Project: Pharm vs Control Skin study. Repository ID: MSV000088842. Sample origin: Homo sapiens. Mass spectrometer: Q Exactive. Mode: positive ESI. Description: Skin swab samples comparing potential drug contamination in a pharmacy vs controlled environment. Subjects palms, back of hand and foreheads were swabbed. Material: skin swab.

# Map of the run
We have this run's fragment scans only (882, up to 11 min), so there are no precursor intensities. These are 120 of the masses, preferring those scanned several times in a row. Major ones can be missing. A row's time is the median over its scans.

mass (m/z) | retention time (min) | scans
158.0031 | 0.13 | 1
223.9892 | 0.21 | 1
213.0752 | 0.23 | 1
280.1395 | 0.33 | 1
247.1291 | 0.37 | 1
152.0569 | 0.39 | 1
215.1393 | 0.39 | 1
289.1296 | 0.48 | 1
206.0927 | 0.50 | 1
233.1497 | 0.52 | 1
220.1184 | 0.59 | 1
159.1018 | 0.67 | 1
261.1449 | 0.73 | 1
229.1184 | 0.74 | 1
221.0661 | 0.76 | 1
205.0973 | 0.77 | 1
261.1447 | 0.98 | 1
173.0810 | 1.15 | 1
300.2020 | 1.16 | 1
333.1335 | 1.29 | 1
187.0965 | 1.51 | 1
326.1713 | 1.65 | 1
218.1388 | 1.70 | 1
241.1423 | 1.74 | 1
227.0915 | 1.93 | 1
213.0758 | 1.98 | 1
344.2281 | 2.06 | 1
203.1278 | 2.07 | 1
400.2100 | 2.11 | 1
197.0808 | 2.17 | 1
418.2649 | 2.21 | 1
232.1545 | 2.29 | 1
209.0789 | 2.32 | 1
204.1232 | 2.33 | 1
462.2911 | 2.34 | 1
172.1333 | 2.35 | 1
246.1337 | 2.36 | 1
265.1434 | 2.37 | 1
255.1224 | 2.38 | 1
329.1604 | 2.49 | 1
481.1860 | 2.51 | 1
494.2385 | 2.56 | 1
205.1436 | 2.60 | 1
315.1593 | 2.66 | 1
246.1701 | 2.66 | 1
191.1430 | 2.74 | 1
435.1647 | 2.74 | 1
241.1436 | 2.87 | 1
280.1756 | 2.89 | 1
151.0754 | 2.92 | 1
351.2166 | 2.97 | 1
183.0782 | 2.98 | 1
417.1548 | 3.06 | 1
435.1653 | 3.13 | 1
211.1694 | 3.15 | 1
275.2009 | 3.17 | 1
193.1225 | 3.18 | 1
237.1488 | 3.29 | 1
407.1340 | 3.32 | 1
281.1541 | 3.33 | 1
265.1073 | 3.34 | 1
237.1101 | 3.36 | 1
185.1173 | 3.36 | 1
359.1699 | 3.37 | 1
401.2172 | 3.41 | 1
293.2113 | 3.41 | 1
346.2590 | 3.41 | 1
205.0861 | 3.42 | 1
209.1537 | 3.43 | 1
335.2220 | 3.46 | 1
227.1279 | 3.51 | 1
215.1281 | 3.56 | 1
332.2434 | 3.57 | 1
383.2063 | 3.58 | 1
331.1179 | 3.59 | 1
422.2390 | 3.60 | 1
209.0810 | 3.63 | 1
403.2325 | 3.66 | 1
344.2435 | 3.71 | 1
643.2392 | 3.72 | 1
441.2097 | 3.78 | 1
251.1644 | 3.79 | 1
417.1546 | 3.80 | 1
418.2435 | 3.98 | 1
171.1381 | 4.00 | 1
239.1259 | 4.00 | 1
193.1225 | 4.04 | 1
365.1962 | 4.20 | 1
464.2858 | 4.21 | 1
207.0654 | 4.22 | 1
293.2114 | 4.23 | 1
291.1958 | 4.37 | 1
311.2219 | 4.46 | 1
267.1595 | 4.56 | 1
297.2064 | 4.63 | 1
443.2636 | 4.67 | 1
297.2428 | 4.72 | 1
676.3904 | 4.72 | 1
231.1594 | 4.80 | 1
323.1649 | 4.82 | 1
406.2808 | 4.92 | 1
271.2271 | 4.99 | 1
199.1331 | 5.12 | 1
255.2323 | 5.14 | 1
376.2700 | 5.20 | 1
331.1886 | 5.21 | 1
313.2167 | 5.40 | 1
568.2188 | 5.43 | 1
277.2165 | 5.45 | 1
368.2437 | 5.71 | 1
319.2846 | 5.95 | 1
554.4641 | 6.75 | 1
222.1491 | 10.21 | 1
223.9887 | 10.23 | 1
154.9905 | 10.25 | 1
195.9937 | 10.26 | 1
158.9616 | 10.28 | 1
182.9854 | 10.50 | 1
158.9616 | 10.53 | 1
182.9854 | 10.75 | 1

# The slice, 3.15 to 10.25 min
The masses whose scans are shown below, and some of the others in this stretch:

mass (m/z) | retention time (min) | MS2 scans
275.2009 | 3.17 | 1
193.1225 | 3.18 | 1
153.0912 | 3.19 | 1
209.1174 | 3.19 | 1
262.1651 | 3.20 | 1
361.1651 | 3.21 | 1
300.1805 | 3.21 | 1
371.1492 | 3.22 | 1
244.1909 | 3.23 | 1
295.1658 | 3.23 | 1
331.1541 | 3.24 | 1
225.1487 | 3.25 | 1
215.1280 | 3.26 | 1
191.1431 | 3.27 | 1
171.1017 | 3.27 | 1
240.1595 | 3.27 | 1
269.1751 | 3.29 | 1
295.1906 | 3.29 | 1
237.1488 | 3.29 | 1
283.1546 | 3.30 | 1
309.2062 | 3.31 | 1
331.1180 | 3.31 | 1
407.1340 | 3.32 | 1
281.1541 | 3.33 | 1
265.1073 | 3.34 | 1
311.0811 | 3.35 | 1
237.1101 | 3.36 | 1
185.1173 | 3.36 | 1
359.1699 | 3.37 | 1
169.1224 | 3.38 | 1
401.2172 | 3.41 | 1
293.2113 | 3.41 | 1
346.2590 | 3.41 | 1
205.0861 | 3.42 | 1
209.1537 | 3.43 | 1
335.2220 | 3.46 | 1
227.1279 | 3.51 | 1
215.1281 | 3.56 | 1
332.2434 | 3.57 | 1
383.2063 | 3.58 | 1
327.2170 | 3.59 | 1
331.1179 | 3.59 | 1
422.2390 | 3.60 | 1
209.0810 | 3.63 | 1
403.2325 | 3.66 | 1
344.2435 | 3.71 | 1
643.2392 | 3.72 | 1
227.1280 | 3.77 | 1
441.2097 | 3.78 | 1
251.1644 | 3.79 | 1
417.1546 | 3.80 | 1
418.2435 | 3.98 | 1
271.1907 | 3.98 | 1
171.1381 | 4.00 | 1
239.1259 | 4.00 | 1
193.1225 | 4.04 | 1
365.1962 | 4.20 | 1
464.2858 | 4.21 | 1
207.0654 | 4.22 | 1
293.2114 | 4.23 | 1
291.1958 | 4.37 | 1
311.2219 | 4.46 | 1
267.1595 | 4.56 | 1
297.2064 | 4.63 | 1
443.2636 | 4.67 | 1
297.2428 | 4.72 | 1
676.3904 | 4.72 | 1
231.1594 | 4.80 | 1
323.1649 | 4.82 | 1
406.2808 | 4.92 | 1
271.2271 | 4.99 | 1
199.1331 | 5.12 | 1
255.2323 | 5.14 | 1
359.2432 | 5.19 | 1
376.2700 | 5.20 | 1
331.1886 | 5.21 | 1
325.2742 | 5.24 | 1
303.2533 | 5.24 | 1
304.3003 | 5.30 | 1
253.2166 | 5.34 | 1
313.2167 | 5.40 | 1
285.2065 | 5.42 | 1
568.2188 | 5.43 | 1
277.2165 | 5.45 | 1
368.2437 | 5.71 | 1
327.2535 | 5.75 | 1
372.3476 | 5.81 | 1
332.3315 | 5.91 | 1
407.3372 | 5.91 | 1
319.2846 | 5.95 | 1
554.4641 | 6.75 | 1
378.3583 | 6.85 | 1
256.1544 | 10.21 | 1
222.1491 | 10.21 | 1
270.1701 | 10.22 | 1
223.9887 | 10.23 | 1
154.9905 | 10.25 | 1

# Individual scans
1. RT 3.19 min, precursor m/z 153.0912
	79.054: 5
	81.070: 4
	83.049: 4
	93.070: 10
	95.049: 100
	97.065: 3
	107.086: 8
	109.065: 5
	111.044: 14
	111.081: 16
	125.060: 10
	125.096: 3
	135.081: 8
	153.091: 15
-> Assigned ions: 111.081 C7H11O+, 95.049 C6H7O+. The ion is C9H13O2+. Confidence 1.00.

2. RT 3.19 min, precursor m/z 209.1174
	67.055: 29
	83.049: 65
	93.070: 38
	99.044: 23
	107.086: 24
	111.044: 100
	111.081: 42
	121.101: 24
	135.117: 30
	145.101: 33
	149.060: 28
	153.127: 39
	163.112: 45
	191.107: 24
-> Fragments: 163.112 C11H15O+, 111.081 C7H11O+, 111.044 C6H7O2+, 83.049 C5H7O+. The ion is C12H17O3+. Possibly formed in the source. Confidence 1.00.

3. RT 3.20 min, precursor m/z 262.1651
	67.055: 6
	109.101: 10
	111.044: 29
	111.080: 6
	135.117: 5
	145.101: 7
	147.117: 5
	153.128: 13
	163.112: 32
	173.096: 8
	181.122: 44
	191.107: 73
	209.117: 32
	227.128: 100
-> Peaks explained: 227.128 C12H19O4+, 209.117 C12H17O3+, 191.107 C12H15O2+, 181.122 C11H17O2+, 163.112 C11H15O+, 111.044 C6H7O2+. C12H24NO5+; most likely C12H20O5 as [M+NH4]+. No structure assigned. Confidence 0.99.

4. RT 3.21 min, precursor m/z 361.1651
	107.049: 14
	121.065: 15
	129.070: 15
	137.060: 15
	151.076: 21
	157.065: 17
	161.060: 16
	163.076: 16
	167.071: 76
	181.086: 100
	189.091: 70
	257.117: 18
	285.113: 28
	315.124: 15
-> Fragment formulas: 285.113 C17H17O4+, 189.091 C12H13O2+, 181.086 C10H13O3+, 167.071 C9H11O3+. The ion is C20H25O6+. Confidence 1.00.

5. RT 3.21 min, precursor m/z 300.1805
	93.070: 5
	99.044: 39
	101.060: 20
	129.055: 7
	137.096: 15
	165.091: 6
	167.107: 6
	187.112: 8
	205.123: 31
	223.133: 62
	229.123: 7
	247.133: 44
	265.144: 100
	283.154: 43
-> Assigned ions: 265.144 C15H21O4+, 247.133 C15H19O3+, 223.133 C13H19O3+. C15H26NO5+; most likely C15H22O5 as [M+NH4]+. No structure assigned. Confidence 0.94.

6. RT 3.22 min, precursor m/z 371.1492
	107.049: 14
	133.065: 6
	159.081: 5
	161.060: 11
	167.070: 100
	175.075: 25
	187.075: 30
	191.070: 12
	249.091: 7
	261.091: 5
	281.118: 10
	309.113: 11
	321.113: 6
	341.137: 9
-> Best ion formula, uncertain: C21H23O6+. Confidence 0.88.

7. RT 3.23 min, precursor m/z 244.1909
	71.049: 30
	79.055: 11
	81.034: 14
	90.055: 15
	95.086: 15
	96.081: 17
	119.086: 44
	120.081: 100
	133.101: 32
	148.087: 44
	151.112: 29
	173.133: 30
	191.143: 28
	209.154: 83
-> Fragments: 209.154 C13H21O2+, 119.086 C9H11+. The ion is C13H26NO3+. Confidence 1.00.

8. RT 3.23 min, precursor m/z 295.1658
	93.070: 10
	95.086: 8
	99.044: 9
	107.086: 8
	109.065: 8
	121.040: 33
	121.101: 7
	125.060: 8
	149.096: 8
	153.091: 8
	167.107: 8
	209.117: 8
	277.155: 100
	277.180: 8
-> C15H23N2O4+; most likely C15H22N2O4 as [M+H]+. No structure assigned. Confidence 0.85.

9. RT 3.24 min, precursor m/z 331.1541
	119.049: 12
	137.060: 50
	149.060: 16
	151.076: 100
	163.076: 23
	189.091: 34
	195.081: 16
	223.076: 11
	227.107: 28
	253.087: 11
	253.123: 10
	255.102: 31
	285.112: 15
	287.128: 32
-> Fragment formulas: 189.091 C12H13O2+, 151.076 C9H11O2+, 137.060 C8H9O2+. The ion is C19H23O5+. Confidence 1.00.

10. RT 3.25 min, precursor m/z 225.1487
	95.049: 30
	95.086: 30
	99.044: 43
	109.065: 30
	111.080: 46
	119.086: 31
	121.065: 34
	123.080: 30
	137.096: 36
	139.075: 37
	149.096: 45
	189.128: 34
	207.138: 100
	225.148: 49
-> Peaks explained: 207.138 C13H19O2+, 149.096 C10H13O+, 111.080 C7H11O+. The ion is C13H21O3+. Confidence 1.00.

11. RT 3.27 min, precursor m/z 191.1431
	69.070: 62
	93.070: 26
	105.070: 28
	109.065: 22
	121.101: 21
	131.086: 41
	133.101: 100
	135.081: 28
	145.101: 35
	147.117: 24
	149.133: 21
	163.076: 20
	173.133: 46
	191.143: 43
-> Peaks explained: 173.133 C13H17+, 145.101 C11H13+, 133.101 C10H13+, 131.086 C10H11+, 105.070 C8H9+, 69.070 C5H9+. The ion is C13H19O+. Possibly formed in the source. Confidence 1.00.

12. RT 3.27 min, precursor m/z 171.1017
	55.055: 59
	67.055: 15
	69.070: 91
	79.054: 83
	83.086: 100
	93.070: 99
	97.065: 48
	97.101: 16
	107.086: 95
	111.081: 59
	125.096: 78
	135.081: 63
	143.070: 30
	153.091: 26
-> Assigned ions: 93.070 C7H9+, 83.086 C6H11+, 79.054 C6H7+, 69.070 C5H9+. Level 3: related to the [M+H]+ ion of Allyl hexanoate, C=CCOC(=O)CCCCC, with +O -H2 (+13.9793 Da). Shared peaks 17, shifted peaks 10. Likely C9H14O3, observed as [M+H]+. The formula is firmer than the structure.

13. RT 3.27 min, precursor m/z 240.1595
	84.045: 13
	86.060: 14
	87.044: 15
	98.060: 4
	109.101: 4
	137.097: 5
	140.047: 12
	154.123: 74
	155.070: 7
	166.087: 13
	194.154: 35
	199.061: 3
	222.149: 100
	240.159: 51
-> Fragment formulas: 222.149 C13H20NO2+, 194.154 C12H20NO+, 154.123 C9H16NO+. C13H22NO3+; most likely C13H21NO3 as [M+H]+. No structure assigned. Confidence 0.79.

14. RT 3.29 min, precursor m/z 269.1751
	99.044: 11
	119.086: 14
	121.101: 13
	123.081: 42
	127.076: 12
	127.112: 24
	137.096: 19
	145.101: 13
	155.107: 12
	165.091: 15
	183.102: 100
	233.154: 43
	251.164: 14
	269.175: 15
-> Assigned ions: 233.154 C15H21O2+, 183.102 C10H15O3+, 137.096 C9H13O+, 127.112 C8H15O+. The ion is C15H25O4+. Confidence 1.00.

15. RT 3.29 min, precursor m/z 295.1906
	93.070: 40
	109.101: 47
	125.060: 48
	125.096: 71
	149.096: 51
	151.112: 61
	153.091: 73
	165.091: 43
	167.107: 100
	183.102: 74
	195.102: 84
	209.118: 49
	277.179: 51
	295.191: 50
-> Peaks explained: 195.102 C11H15O3+, 183.102 C10H15O3+, 167.107 C10H15O2+, 153.091 C9H13O2+. The ion is C17H27O4+. Confidence 0.99.

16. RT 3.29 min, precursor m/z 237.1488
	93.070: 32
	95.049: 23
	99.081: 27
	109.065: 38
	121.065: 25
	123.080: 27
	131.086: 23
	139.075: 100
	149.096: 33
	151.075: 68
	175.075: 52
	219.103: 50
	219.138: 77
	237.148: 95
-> Assigned product ions: 219.138 C14H19O2+, 175.075 C11H11O2+, 151.075 C9H11O2+, 139.075 C8H11O2+. The ion is C14H21O3+. Confidence 1.00.

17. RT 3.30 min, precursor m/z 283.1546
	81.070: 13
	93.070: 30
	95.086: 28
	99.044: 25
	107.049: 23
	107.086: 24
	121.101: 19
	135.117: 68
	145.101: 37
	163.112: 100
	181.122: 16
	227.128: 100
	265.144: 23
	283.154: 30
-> Fragments: 227.128 C12H19O4+, 163.112 C11H15O+, 135.117 C10H15+. The ion is C15H23O5+. Confidence 1.00.

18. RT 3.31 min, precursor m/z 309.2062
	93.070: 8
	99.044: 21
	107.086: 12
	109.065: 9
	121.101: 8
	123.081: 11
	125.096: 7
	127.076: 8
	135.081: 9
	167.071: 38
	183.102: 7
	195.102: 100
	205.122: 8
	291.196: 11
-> Fragment formulas: 291.196 C18H27O3+, 195.102 C11H15O3+, 167.071 C9H11O3+, 135.081 C9H11O+, 107.086 C8H11+, 99.044 C5H7O2+. The ion is C18H29O4+. Confidence 0.99.

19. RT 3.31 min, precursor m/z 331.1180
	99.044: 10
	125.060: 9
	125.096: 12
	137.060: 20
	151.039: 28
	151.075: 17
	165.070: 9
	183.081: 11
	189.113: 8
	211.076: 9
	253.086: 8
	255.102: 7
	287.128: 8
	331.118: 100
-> Fragments: 151.075 C9H11O2+, 151.039 C8H7O3+, 137.060 C8H9O2+, 125.096 C8H13O+. Best ion formula, uncertain: C18H19O6+. Confidence 0.59.

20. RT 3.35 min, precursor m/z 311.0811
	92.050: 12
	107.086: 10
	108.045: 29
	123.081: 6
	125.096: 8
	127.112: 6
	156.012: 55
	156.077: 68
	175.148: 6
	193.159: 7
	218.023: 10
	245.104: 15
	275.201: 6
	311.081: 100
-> Fragments: 245.104 C12H13N4O2+, 156.077 C6H10N3O2+, 156.012 C6H6NO2S+, 108.045 C6H6NO+. Formula C12H14N4O4S, ion [M+H]+. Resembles Sulfadimethoxine (COc1cc(NS(=O)(=O)c2ccc(N)cc2)nc(OC)n1) but not peak for peak; possibly an isomer. Could also be Sulfadoxine (COc1ncnc(NS(=O)(=O)c2ccc(N)cc2)c1OC). Belongs to Benzenoids > Benzene and substituted derivatives.

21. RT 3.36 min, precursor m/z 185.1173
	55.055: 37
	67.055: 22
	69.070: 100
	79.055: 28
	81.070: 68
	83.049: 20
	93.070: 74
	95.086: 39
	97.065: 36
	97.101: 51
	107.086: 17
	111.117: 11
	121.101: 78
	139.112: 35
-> Peaks explained: 121.101 C9H13+, 97.101 C7H13+, 95.086 C7H11+, 93.070 C7H9+, 81.070 C6H9+, 69.070 C5H9+. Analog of Allyl hexanoate (C=CCOC(=O)CCCCC); mass difference +27.9949, +CO. (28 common, 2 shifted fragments) Likely C10H16O3, observed as [M+H]+. Treat the relationship as a lead only.

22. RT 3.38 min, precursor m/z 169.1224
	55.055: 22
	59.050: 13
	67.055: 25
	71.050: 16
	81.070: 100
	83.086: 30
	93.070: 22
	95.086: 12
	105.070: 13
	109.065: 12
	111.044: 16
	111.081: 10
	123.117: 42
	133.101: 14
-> The ion is C10H17O2+. Confidence 1.00.

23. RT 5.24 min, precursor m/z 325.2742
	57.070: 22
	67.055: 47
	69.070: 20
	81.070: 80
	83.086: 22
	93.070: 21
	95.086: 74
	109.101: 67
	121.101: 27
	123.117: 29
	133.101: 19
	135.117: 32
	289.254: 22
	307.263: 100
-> Assigned ions: 307.263 C20H35O2+, 95.086 C7H11+, 81.070 C6H9+. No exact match. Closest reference: 8-hydroxy-8-(3-octyloxiran-2-yl)octanoic acid, CCCCCCCCC1OC1C(O)CCCCCCC(=O)O ([M+H-H2O]+ 297.2424), shifted by +28.0313 (+C2H4). 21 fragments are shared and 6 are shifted. Ion formula C20H37O3+. Probably C2H4 more (chain two carbons longer, or two methyls); the site is not known. The link is tentative.

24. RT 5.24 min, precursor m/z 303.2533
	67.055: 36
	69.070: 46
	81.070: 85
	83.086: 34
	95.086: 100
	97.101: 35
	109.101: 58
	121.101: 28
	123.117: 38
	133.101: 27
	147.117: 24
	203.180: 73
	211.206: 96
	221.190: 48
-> Fragments: 211.206 C14H27O+, 203.180 C15H23+, 95.086 C7H11+, 81.070 C6H9+. C17H35O4+; most likely C17H34O4 as [M+H]+. No structure assigned. Confidence 0.98. Likely class: Fatty Acyls.

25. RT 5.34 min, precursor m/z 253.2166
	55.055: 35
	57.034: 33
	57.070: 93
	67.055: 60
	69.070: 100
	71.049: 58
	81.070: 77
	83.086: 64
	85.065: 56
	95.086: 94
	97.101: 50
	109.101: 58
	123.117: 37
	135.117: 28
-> Assigned product ions: 95.086 C7H11+, 69.070 C5H9+, 57.070 C4H9+. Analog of FA 18:1; mass difference -30.0470, -C2H6. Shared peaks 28, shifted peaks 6. Likely C16H28O2, observed as [M+H]+. The formula is firmer than the structure.

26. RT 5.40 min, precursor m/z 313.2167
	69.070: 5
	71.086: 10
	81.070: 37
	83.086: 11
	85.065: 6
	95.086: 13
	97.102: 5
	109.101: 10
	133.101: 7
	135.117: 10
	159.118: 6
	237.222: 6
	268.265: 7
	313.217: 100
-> Assigned product ions: 95.086 C7H11+, 83.086 C6H11+, 81.070 C6H9+. The ion is C21H29O2+. Confidence 1.00.

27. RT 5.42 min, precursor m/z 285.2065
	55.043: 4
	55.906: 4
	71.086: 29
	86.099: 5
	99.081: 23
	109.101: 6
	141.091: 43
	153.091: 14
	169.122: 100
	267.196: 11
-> Fragment formulas: 169.122 C10H17O2+, 141.091 C8H13O2+, 71.086 C5H11+. C16H29O4+; most likely C16H28O4 as [M+H]+. No structure assigned. Confidence 0.89.
Candidates for C16H28O4 [M+H]+, with the chance of each:
  CCCCCC(=O)CC(=O)CCCCCCCC(=O)O (in silico): 17%
  something else: 83%

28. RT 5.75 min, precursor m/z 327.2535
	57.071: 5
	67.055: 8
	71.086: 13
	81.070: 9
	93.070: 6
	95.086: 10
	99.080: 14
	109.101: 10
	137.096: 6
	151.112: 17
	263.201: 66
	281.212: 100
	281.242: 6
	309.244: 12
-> Fragments: 281.212 C17H29O3+, 263.201 C17H27O2+. C19H35O4+; most likely C19H34O4 as [M+H]+. No structure assigned. Confidence 0.97. Likely class: Fatty Acyls.

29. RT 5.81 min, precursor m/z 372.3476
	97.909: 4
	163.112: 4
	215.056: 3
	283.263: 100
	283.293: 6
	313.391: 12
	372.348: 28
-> The ion is C22H46NO3+. Confidence 0.93.

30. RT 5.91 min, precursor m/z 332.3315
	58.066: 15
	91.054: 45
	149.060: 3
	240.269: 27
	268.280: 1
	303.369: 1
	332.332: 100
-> Fragment formulas: 240.269 C16H34N+, 91.054 C7H7+, 58.066 C3H8N+. Benzyl-dimethyl-tetradecylammonium, CCCCCCCCCCCCCC[N+](C)(C)Cc1ccccc1 or a close isomer (C23H42N, [M]+). Confidence 0.96. Likely class: Benzene and substituted derivatives.

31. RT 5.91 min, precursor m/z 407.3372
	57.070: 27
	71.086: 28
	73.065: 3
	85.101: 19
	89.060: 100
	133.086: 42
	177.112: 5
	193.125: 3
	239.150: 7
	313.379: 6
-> Fragment formulas: 71.086 C5H11+, 57.070 C4H9+. Laureth-5, C22H46O6, [M+H]+, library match (level 2). SMILES OCCOCCOCCOCCOCCOCCCCCCCCCCCC Chain isomers are possible.

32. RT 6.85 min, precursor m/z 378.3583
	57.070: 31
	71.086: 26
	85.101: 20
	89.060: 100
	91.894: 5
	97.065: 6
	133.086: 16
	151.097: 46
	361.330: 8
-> Assigned product ions: 151.097 C6H15O4+, 71.086 C5H11+, 57.070 C4H9+. C21H48NO4+; most likely C21H44O4 as [M+NH4]+. No structure assigned. Confidence 0.97. Likely class: Organooxygen compounds.
Candidates for C21H44O4 [M+NH4]+, with the chance of each:
  2-[2-(2-pentadecoxyethoxy)ethoxy]ethanol, CCCCCCCCCCCCCCCOCCOCCOCCO: 58%
  something else: 42%

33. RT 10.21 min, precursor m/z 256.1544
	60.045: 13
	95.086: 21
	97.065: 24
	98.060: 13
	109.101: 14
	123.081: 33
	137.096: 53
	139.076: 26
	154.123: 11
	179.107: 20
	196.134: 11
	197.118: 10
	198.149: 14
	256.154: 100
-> Assigned ions: 139.076 C8H11O2+, 137.096 C9H13O+. Best ion formula, uncertain: C13H22NO4+. Confidence 0.81.

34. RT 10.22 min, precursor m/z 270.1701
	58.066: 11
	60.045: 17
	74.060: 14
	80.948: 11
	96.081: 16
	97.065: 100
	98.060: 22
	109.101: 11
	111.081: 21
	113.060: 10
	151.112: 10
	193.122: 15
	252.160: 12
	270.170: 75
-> Fragments: 98.060 C5H8NO+, 97.065 C6H9O+. The ion is C14H24NO4+. Confidence 0.97.

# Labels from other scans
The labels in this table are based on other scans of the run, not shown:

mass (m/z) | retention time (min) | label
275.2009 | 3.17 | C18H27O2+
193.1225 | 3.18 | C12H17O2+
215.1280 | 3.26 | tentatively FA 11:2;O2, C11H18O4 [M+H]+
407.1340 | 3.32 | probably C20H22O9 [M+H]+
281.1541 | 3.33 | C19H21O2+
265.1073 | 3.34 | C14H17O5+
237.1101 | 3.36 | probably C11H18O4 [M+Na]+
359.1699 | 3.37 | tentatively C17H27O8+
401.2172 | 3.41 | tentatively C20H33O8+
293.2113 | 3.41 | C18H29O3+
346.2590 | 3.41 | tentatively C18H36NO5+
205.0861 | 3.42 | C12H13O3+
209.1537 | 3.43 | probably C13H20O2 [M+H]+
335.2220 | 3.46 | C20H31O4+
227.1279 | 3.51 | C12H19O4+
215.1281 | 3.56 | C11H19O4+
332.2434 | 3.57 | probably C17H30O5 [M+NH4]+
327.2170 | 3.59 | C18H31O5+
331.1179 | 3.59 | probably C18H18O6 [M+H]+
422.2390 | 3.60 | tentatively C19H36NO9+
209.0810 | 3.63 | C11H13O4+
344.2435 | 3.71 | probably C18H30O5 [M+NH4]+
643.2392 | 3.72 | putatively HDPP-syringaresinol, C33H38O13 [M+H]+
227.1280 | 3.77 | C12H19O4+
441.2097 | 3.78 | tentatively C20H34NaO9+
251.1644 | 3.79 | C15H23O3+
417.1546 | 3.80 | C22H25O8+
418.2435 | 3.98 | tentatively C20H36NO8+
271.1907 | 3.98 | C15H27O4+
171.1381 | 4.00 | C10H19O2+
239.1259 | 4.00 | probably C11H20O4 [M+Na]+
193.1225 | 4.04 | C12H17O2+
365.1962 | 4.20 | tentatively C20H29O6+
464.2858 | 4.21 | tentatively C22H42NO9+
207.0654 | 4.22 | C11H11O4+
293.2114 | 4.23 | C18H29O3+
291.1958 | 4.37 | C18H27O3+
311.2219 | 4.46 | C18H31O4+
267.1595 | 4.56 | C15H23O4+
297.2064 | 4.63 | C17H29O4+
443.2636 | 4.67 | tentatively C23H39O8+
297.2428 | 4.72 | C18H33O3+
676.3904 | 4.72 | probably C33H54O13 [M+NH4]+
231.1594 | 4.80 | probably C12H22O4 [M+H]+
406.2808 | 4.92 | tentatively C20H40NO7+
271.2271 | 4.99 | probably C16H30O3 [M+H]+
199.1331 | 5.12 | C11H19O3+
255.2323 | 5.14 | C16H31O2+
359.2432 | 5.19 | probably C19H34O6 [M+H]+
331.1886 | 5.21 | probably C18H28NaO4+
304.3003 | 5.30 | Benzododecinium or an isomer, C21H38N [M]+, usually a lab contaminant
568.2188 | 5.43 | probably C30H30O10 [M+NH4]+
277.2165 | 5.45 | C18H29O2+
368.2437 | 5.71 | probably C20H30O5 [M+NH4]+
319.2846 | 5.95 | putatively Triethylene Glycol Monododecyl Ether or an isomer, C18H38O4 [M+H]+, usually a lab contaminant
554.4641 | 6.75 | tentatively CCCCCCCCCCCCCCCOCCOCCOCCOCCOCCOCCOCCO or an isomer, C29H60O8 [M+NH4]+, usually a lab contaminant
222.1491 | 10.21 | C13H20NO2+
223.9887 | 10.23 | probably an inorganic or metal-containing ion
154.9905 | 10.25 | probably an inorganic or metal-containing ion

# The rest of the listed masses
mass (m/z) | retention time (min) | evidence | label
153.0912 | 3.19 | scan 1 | C9H13O2+
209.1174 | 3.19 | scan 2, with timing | probably [M+H-2H2O]+ of the molecule that gives 262.1651 (C12H20O5)
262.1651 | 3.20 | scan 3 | probably C12H20O5 [M+NH4]+
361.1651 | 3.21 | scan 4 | C20H25O6+
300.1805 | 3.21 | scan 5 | probably C15H22O5 [M+NH4]+
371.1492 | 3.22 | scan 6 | tentatively C21H23O6+
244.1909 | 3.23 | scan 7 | C13H26NO3+
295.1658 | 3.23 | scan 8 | probably C15H22N2O4 [M+H]+
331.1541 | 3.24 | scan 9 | C19H23O5+
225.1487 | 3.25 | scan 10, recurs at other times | C13H21O3+ (perhaps background, or a peak's tail)
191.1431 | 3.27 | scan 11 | C13H19O+
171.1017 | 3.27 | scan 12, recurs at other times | probably C9H14O3 [M+H]+ (perhaps background, or a peak's tail)
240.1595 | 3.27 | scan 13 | probably C13H21NO3 [M+H]+
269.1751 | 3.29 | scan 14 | C15H25O4+
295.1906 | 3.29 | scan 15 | C17H27O4+
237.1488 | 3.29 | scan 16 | C14H21O3+
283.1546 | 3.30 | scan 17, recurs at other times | C15H23O5+ (perhaps background, or a peak's tail)
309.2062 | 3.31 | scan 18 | C18H29O4+
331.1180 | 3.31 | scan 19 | tentatively C18H19O6+
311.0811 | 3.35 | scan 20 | tentatively Sulfadimethoxine or an isomer, C12H14N4O4S [M+H]+, often an added standard
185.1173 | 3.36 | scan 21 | probably C10H16O3 [M+H]+
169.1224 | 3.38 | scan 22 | C10H17O2+
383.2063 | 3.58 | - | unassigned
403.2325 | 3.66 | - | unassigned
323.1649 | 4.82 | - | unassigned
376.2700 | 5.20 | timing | probably [M+NH4]+ of the molecule that gives 359.2432 (C19H34O6)
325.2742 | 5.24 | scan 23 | C20H37O3+
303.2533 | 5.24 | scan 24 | probably C17H34O4 [M+H]+
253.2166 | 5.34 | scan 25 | probably C16H28O2 [M+H]+
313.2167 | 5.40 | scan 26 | C21H29O2+
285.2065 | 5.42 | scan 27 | probably C16H28O4 [M+H]+
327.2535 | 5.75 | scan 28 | probably C19H34O4 [M+H]+
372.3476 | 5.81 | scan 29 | C22H46NO3+
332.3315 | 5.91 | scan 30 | Benzyl-dimethyl-tetradecylammonium or an isomer, C23H42N [M]+, usually a lab contaminant
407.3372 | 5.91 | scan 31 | putatively Laureth-5 or an isomer, C22H46O6 [M+H]+, usually a lab contaminant
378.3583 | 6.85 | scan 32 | probably C21H44O4 [M+NH4]+
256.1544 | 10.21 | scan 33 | tentatively C13H22NO4+
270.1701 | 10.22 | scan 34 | C14H24NO4+

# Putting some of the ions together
- At 3.20 min, 2 masses probably come from one molecule, C12H20O5: 262.1651 [M+NH4]+ and 209.1174 [M+H-2H2O]+.
- At 5.19 min, 2 masses probably come from one molecule, C19H34O6: 359.2432 [M+H]+ and 376.2700 [M+NH4]+.